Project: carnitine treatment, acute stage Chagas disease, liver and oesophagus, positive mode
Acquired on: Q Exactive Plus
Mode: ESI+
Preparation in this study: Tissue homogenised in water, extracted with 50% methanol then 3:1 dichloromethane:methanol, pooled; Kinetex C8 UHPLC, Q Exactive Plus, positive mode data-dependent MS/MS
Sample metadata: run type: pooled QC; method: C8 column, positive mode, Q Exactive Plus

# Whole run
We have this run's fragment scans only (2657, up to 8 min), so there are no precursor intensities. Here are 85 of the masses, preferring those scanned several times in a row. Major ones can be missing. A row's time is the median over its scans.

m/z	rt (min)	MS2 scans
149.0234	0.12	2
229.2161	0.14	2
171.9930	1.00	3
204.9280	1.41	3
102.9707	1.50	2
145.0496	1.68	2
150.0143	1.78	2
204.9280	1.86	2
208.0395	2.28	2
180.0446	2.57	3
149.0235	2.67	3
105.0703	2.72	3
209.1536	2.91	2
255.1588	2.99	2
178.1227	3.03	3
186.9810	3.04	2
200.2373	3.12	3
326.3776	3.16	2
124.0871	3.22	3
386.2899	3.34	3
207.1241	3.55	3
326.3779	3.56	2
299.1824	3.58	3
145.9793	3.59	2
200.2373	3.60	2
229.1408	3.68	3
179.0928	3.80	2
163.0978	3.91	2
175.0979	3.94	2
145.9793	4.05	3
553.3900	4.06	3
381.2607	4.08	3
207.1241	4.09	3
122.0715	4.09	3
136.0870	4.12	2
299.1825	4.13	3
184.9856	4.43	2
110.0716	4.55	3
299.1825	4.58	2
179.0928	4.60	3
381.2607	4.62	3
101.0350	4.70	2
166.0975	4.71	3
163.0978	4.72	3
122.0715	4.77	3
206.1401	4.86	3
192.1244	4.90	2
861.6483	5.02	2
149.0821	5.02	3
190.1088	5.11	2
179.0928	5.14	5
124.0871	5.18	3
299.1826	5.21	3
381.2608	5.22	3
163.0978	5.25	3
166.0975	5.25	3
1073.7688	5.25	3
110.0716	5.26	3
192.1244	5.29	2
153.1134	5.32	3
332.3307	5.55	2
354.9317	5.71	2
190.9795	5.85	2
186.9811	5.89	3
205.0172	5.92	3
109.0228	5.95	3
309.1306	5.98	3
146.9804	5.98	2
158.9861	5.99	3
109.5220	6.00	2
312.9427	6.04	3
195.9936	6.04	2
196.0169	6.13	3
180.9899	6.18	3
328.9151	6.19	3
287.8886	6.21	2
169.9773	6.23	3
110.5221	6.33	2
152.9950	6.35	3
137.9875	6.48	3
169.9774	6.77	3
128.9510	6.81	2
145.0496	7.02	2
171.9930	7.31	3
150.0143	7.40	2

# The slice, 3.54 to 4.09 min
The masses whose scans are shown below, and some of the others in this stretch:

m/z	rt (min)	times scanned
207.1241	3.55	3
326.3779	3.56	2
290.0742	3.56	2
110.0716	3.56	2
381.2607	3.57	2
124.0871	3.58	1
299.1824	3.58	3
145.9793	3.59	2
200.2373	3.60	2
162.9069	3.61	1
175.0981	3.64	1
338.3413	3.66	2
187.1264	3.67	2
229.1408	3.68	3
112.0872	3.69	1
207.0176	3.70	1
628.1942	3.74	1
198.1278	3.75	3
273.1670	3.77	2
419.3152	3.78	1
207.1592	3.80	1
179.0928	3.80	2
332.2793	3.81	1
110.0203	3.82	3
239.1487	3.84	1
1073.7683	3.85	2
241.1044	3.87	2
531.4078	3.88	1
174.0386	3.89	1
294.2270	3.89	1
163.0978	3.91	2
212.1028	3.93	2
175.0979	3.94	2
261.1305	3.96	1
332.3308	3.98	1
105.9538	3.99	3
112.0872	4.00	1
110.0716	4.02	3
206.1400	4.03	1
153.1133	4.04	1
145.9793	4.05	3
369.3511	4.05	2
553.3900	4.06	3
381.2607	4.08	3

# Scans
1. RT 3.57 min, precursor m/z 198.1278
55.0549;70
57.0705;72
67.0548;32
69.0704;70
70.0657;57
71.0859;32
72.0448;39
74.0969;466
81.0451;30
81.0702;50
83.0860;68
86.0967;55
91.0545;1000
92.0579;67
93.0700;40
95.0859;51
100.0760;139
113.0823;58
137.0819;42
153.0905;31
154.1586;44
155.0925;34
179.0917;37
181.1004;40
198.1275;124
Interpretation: The ion is C14H16N+. (p = 1.00).
Fragment ions:
- 198.1275: precursor
- 95.0859: C7H11+
- 91.0545: C7H7+
- 83.0860: C6H11+
- 81.0702: C6H9+
- 70.0657: C4H8N+
- 69.0704: C5H9+
- 57.0705: C4H9+
- 55.0549: C4H7+

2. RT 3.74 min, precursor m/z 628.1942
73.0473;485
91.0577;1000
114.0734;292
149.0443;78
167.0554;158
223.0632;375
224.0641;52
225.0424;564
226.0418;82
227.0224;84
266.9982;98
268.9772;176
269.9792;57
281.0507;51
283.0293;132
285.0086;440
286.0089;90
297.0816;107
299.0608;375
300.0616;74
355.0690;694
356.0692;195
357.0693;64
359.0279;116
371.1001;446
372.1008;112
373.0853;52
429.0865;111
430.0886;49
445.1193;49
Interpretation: Likely siloxane background ion. (p = 0.95)

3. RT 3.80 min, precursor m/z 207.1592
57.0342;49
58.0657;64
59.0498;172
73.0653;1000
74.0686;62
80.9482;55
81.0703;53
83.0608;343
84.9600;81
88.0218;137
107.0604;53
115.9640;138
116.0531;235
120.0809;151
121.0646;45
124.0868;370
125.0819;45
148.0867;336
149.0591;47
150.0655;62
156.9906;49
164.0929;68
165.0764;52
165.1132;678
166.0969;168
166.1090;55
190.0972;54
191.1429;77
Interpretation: Mass differences fit C3H6 to 165.1132, C3H9N to 148.0867. Low-mass fragments fit 148.0867 C8H10N3+, 124.0868 C6H10N3+, 120.0809 C8H10N+, 107.0604 C6H7N2+, 83.0608 C4H7N2+, 73.0653 C4H9O+, 59.0498 C3H7O+, 58.0657 C3H8N+.

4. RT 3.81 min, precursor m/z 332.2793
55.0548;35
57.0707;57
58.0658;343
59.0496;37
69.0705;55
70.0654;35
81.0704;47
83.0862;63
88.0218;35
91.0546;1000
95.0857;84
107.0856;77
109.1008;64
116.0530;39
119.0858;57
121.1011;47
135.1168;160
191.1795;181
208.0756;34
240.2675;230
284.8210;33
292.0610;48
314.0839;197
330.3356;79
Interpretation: Ranked ion formulas (unconfirmed): C18H38NO4+ 0.55. Under C18H38NO4+: fragment formulas: 135.1168 C10H15+, 121.1011 C9H13+, 119.0858 C9H11+, 109.1008 C8H13+, 107.0856 C8H11+, 95.0857 C7H11+, 91.0546 C7H7+, 83.0862 C6H11+, 81.0704 C6H9+, 69.0705 C5H9+, 57.0707 C4H9+.

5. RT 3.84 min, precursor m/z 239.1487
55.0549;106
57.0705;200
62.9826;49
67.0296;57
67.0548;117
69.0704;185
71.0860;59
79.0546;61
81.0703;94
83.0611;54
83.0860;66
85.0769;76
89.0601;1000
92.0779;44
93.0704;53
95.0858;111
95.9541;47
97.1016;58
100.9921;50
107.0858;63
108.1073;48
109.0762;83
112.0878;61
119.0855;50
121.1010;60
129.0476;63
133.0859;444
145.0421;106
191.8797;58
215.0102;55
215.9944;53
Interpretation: Best ion formula, uncertain: C10H23O6+. (p = 0.61).
Structure candidates for C10H22O6 [M+H]+, most likely first:
- pentaethylene glycol, OCCOCCOCCOCCOCCO (0.43)
- not listed (0.57)
Fragment ions:
- 133.0859: C6H13O3+
- 121.1010: C9H13+
- 119.0855: C9H11+
- 107.0858: C8H11+
- 97.1016: C7H13+
- 95.0858: C7H11+
- 93.0704: C7H9+
- 89.0601: C4H9O2+
- 83.0860: C6H11+
- 81.0703: C6H9+
- 79.0546: C6H7+
- 71.0860: C5H11+
- 69.0704: C5H9+
- 67.0548: C5H7+
- 57.0705: C4H9+
- 55.0549: C4H7+

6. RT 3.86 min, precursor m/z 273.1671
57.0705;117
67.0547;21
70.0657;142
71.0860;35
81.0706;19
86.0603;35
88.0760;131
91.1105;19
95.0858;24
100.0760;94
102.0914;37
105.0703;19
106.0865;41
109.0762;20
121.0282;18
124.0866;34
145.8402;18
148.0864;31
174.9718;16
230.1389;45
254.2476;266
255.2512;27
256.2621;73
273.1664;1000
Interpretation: Low-mass fragments fit 148.0864 C8H10N3+, 124.0866 C6H10N3+, 109.0762 C6H9N2+, 106.0865 C4H12NO2+, 105.0703 C8H9+, 102.0914 C5H12NO+, 100.0760 C5H10NO+, 95.0858 C7H11+, 88.0760 C4H10NO+, 86.0603 C4H8NO+, 81.0706 C6H9+, 71.0860 C5H11+, 70.0657 C4H8N+, 67.0547 C5H7+, 57.0705 C4H9+.

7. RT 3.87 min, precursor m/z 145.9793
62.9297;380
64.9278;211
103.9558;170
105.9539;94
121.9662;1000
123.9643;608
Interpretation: Likely inorganic or metal-containing ion. (p = 0.80)

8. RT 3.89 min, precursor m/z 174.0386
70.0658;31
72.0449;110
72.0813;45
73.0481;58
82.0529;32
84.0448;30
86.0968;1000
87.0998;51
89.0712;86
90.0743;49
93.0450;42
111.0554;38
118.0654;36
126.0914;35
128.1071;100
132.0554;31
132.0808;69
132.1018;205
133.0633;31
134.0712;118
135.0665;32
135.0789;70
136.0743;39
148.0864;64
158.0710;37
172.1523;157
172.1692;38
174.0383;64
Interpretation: Low-mass fragments fit 72.0449 C3H6NO+.

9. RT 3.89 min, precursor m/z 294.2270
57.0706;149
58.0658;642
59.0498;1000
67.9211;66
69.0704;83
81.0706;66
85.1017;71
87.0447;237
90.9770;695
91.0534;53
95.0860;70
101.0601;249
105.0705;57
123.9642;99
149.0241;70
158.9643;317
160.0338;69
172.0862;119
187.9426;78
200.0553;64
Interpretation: Best ion formula, uncertain: C14H32NO5+. This ion alone may not settle the call. (p = 0.71).
Fragment ions:
- 105.0705: C8H9+
- 101.0601: C5H9O2+
- 95.0860: C7H11+
- 91.0534: C7H7+
- 87.0447: C4H7O2+
- 85.1017: C6H13+
- 81.0706: C6H9+
- 69.0704: C5H9+
- 59.0498: C3H7O+
- 57.0706: C4H9+

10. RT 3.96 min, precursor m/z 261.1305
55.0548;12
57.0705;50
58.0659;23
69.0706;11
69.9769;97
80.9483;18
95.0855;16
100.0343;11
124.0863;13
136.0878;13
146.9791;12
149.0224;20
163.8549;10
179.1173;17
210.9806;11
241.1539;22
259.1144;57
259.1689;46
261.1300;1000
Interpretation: Low-mass fragments fit 124.0863 C6H10N3+, 95.0855 C7H11+, 69.0706 C5H9+, 57.0705 C4H9+, 55.0548 C4H7+.

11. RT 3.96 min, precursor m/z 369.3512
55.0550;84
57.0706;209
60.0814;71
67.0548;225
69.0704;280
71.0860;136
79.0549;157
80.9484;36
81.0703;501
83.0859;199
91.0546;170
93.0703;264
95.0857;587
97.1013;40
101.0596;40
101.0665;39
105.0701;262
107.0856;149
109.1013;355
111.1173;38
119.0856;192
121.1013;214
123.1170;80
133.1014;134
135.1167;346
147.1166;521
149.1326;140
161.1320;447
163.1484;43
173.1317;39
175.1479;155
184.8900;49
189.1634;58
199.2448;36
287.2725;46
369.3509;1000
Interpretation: The ion is C27H45+. (p = 1.00). Class: Steroids and steroid derivatives.
Fragment ions:
- 369.3509: precursor
- 287.2725: C21H35+ (C6H10 lost)
- 189.1634: C14H21+
- 175.1479: C13H19+
- 173.1317: C13H17+
- 163.1484: C12H19+
- 161.1320: C12H17+
- 149.1326: C11H17+
- 147.1166: C11H15+
- 135.1167: C10H15+
- 133.1014: C10H13+
- 123.1170: C9H15+
- 121.1013: C9H13+
- 119.0856: C9H11+
- 111.1173: C8H15+
- 109.1013: C8H13+
- 107.0856: C8H11+
- 105.0701: C8H9+
- 97.1013: C7H13+
- 95.0857: C7H11+
- 93.0703: C7H9+
- 91.0546: C7H7+
- 83.0859: C6H11+
- 81.0703: C6H9+
- 79.0549: C6H7+
- 71.0860: C5H11+
- 69.0704: C5H9+
- 67.0548: C5H7+
- 57.0706: C4H9+
- 55.0550: C4H7+

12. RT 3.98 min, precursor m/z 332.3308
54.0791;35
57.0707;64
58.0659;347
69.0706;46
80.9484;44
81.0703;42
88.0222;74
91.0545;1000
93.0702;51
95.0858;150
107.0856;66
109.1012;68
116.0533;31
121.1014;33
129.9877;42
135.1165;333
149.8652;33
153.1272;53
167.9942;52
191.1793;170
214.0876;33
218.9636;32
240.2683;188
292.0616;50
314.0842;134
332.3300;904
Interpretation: Likely Benzyl-dimethyl-tetradecylammonium, CCCCCCCCCCCCCC[N+](C)(C)Cc1ccccc1 or a close isomer (C23H42N, [M]+). (p = 0.80).
Fragment ions:
- 332.3300: precursor
- 240.2683: C16H34N+ (C7H8 lost)
- 191.1793: C14H23+
- 135.1165: C10H15+
- 109.1012: C8H13+
- 107.0856: C8H11+
- 95.0858: C7H11+
- 93.0702: C7H9+
- 91.0545: C7H7+
- 81.0703: C6H9+
- 69.0706: C5H9+
- 58.0659: C3H8N+
- 57.0707: C4H9+

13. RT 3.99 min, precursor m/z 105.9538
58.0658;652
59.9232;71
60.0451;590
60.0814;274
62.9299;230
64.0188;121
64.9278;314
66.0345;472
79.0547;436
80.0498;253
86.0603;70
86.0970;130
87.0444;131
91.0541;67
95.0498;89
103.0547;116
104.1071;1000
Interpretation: Unassigned.

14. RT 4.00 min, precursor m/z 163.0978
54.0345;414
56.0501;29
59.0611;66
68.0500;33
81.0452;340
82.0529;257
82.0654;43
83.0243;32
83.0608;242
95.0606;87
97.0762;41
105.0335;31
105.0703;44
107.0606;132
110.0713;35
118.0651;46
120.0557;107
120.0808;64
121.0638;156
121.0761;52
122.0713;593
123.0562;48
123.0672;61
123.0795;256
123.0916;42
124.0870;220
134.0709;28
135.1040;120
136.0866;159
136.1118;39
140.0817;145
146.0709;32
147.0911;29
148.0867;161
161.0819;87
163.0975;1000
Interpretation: The ion is C8H11N4+. (p = 1.00).
Fragment ions:
- 163.0975: precursor
- 146.0709: C8H8N3+ (NH3 lost)
- 136.0866: C7H10N3+ (HCN lost)
- 134.0709: C7H8N3+ (CH3N lost)
- 124.0870: C6H10N3+ (C2HN lost)
- 123.0916: C7H11N2+ (CN2 lost)
- 123.0795: C6H9N3+•
- 123.0672: C5H7N4+ (C3H4 lost)
- 122.0713: C6H8N3+ (C2H3N lost)
- 121.0761: C7H9N2+ (CH2N2 lost)
- 121.0638: C6H7N3+•
- 120.0557: C6H6N3+ (C2H5N lost)
- 110.0713: C5H8N3+ (C3H3N lost)
- 107.0606: C6H7N2+ (C2H4N2 lost)
- 97.0762: C5H9N2+ (C3H2N2 lost)
- 95.0606: C5H7N2+ (C3H4N2 lost)
- 83.0608: C4H7N2+ (C4H4N2 lost)
- 82.0654: C5H8N+ (C3H3N3 lost)
- 81.0452: C4H5N2+ (C4H6N2 lost)
- 68.0500: C4H6N+ (C4H5N3 lost)
- 59.0611: C2H7N2+
- 56.0501: C3H6N+
- 54.0345: C3H4N+

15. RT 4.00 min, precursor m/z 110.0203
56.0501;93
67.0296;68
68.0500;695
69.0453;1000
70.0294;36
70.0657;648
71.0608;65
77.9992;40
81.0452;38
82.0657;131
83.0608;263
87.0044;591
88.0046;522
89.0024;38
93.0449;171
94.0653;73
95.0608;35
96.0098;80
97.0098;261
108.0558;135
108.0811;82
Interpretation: No confident match or formula.

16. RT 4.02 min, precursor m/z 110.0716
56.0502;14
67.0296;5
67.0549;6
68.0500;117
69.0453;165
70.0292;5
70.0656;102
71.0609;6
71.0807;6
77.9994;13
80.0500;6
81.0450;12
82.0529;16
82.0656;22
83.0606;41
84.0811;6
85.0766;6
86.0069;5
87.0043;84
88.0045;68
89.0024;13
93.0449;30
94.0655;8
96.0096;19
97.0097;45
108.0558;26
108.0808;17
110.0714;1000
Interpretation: The ion is C5H8N3+. (p = 1.00).
Fragment ions:
- 110.0714: precursor
- 93.0449: C5H5N2+ (NH3 lost)
- 83.0606: C4H7N2+ (HCN lost)
- 81.0450: C4H5N2+ (CH3N lost)
- 70.0656: C4H8N+ (CN2 lost)
- 69.0453: C3H5N2+ (C2H3N lost)
- 68.0500: C4H6N+ (CH2N2 lost)
- 56.0502: C3H6N+ (C2H2N2 lost)

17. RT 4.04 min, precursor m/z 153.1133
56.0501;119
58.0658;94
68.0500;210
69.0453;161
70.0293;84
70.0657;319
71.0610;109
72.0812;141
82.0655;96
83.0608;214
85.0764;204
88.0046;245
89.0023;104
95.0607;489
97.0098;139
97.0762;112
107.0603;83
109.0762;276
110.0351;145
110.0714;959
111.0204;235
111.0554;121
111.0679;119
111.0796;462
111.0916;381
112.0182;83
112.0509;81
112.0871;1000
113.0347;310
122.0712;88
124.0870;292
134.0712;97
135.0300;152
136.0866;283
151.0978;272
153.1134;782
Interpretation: The ion is C7H13N4+. (p = 0.98).
Fragment ions:
- 153.1134: precursor
- 136.0866: C7H10N3+ (NH3 lost)
- 124.0870: C6H10N3+ (CH3N lost)
- 122.0712: C6H8N3+ (CH5N lost)
- 112.0871: C5H10N3+ (C2H3N lost)
- 111.0916: C6H11N2+ (CH2N2 lost)
- 110.0714: C5H8N3+ (C2H5N lost)
- 109.0762: C6H9N2+ (CH4N2 lost)
- 107.0603: C6H7N2+ (CH6N2 lost)
- 97.0762: C5H9N2+ (C2H4N2 lost)
- 95.0607: C5H7N2+ (C2H6N2 lost)
- 85.0764: C4H9N2+ (C3H4N2 lost)
- 83.0608: C4H7N2+ (C3H6N2 lost)
- 82.0655: C5H8N+ (C2H5N3 lost)
- 72.0812: C4H10N+ (C3H3N3 lost)
- 71.0610: C3H7N2+ (C4H6N2 lost)
- 70.0657: C4H8N+ (C3H5N3 lost)
- 69.0453: C3H5N2+ (C4H8N2 lost)
- 68.0500: C4H6N+ (C3H7N3 lost)
- 58.0658: C3H8N+ (C4H5N3 lost)
- 56.0501: C3H6N+ (C4H7N3 lost)

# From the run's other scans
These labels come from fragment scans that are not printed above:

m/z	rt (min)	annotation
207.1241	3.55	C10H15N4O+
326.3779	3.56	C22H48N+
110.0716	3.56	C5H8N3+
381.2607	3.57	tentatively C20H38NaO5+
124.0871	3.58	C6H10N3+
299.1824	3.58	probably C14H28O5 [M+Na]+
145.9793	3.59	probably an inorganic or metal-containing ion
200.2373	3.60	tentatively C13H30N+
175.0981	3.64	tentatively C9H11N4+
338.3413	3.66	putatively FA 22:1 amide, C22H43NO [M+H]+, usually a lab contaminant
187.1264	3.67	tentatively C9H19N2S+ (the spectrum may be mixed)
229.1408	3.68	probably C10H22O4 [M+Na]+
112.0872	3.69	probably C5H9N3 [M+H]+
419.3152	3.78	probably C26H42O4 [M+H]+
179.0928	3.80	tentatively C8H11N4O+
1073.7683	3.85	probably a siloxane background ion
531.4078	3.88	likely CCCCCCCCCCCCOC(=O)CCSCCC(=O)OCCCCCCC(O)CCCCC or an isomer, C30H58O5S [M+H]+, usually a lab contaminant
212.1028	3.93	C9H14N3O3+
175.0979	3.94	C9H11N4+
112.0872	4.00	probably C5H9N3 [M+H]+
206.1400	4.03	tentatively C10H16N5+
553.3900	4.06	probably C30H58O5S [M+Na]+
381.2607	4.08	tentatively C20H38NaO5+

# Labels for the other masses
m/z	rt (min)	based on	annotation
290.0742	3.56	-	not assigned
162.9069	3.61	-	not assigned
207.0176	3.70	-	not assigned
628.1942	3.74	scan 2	probably a siloxane background ion
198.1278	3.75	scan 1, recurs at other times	C14H16N+ (perhaps background, or a peak's tail)
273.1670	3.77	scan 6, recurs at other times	not assigned (perhaps background, or a peak's tail)
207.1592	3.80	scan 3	not assigned
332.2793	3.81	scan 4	not assigned
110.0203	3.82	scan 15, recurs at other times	not assigned (perhaps background, or a peak's tail)
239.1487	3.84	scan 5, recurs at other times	tentatively C10H23O6+ (perhaps background, or a peak's tail)
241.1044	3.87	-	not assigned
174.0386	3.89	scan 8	not assigned
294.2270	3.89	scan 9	tentatively C14H32NO5+
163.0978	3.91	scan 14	C8H11N4+
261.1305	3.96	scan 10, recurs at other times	not assigned (perhaps background, or a peak's tail)
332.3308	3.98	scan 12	likely Benzyl-dimethyl-tetradecylammonium or an isomer, C23H42N [M]+, usually a lab contaminant
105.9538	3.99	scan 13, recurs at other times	not assigned (perhaps background, or a peak's tail)
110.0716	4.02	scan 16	C5H8N3+
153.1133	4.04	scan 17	C7H13N4+
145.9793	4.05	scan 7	probably an inorganic or metal-containing ion
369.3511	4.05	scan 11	C27H45+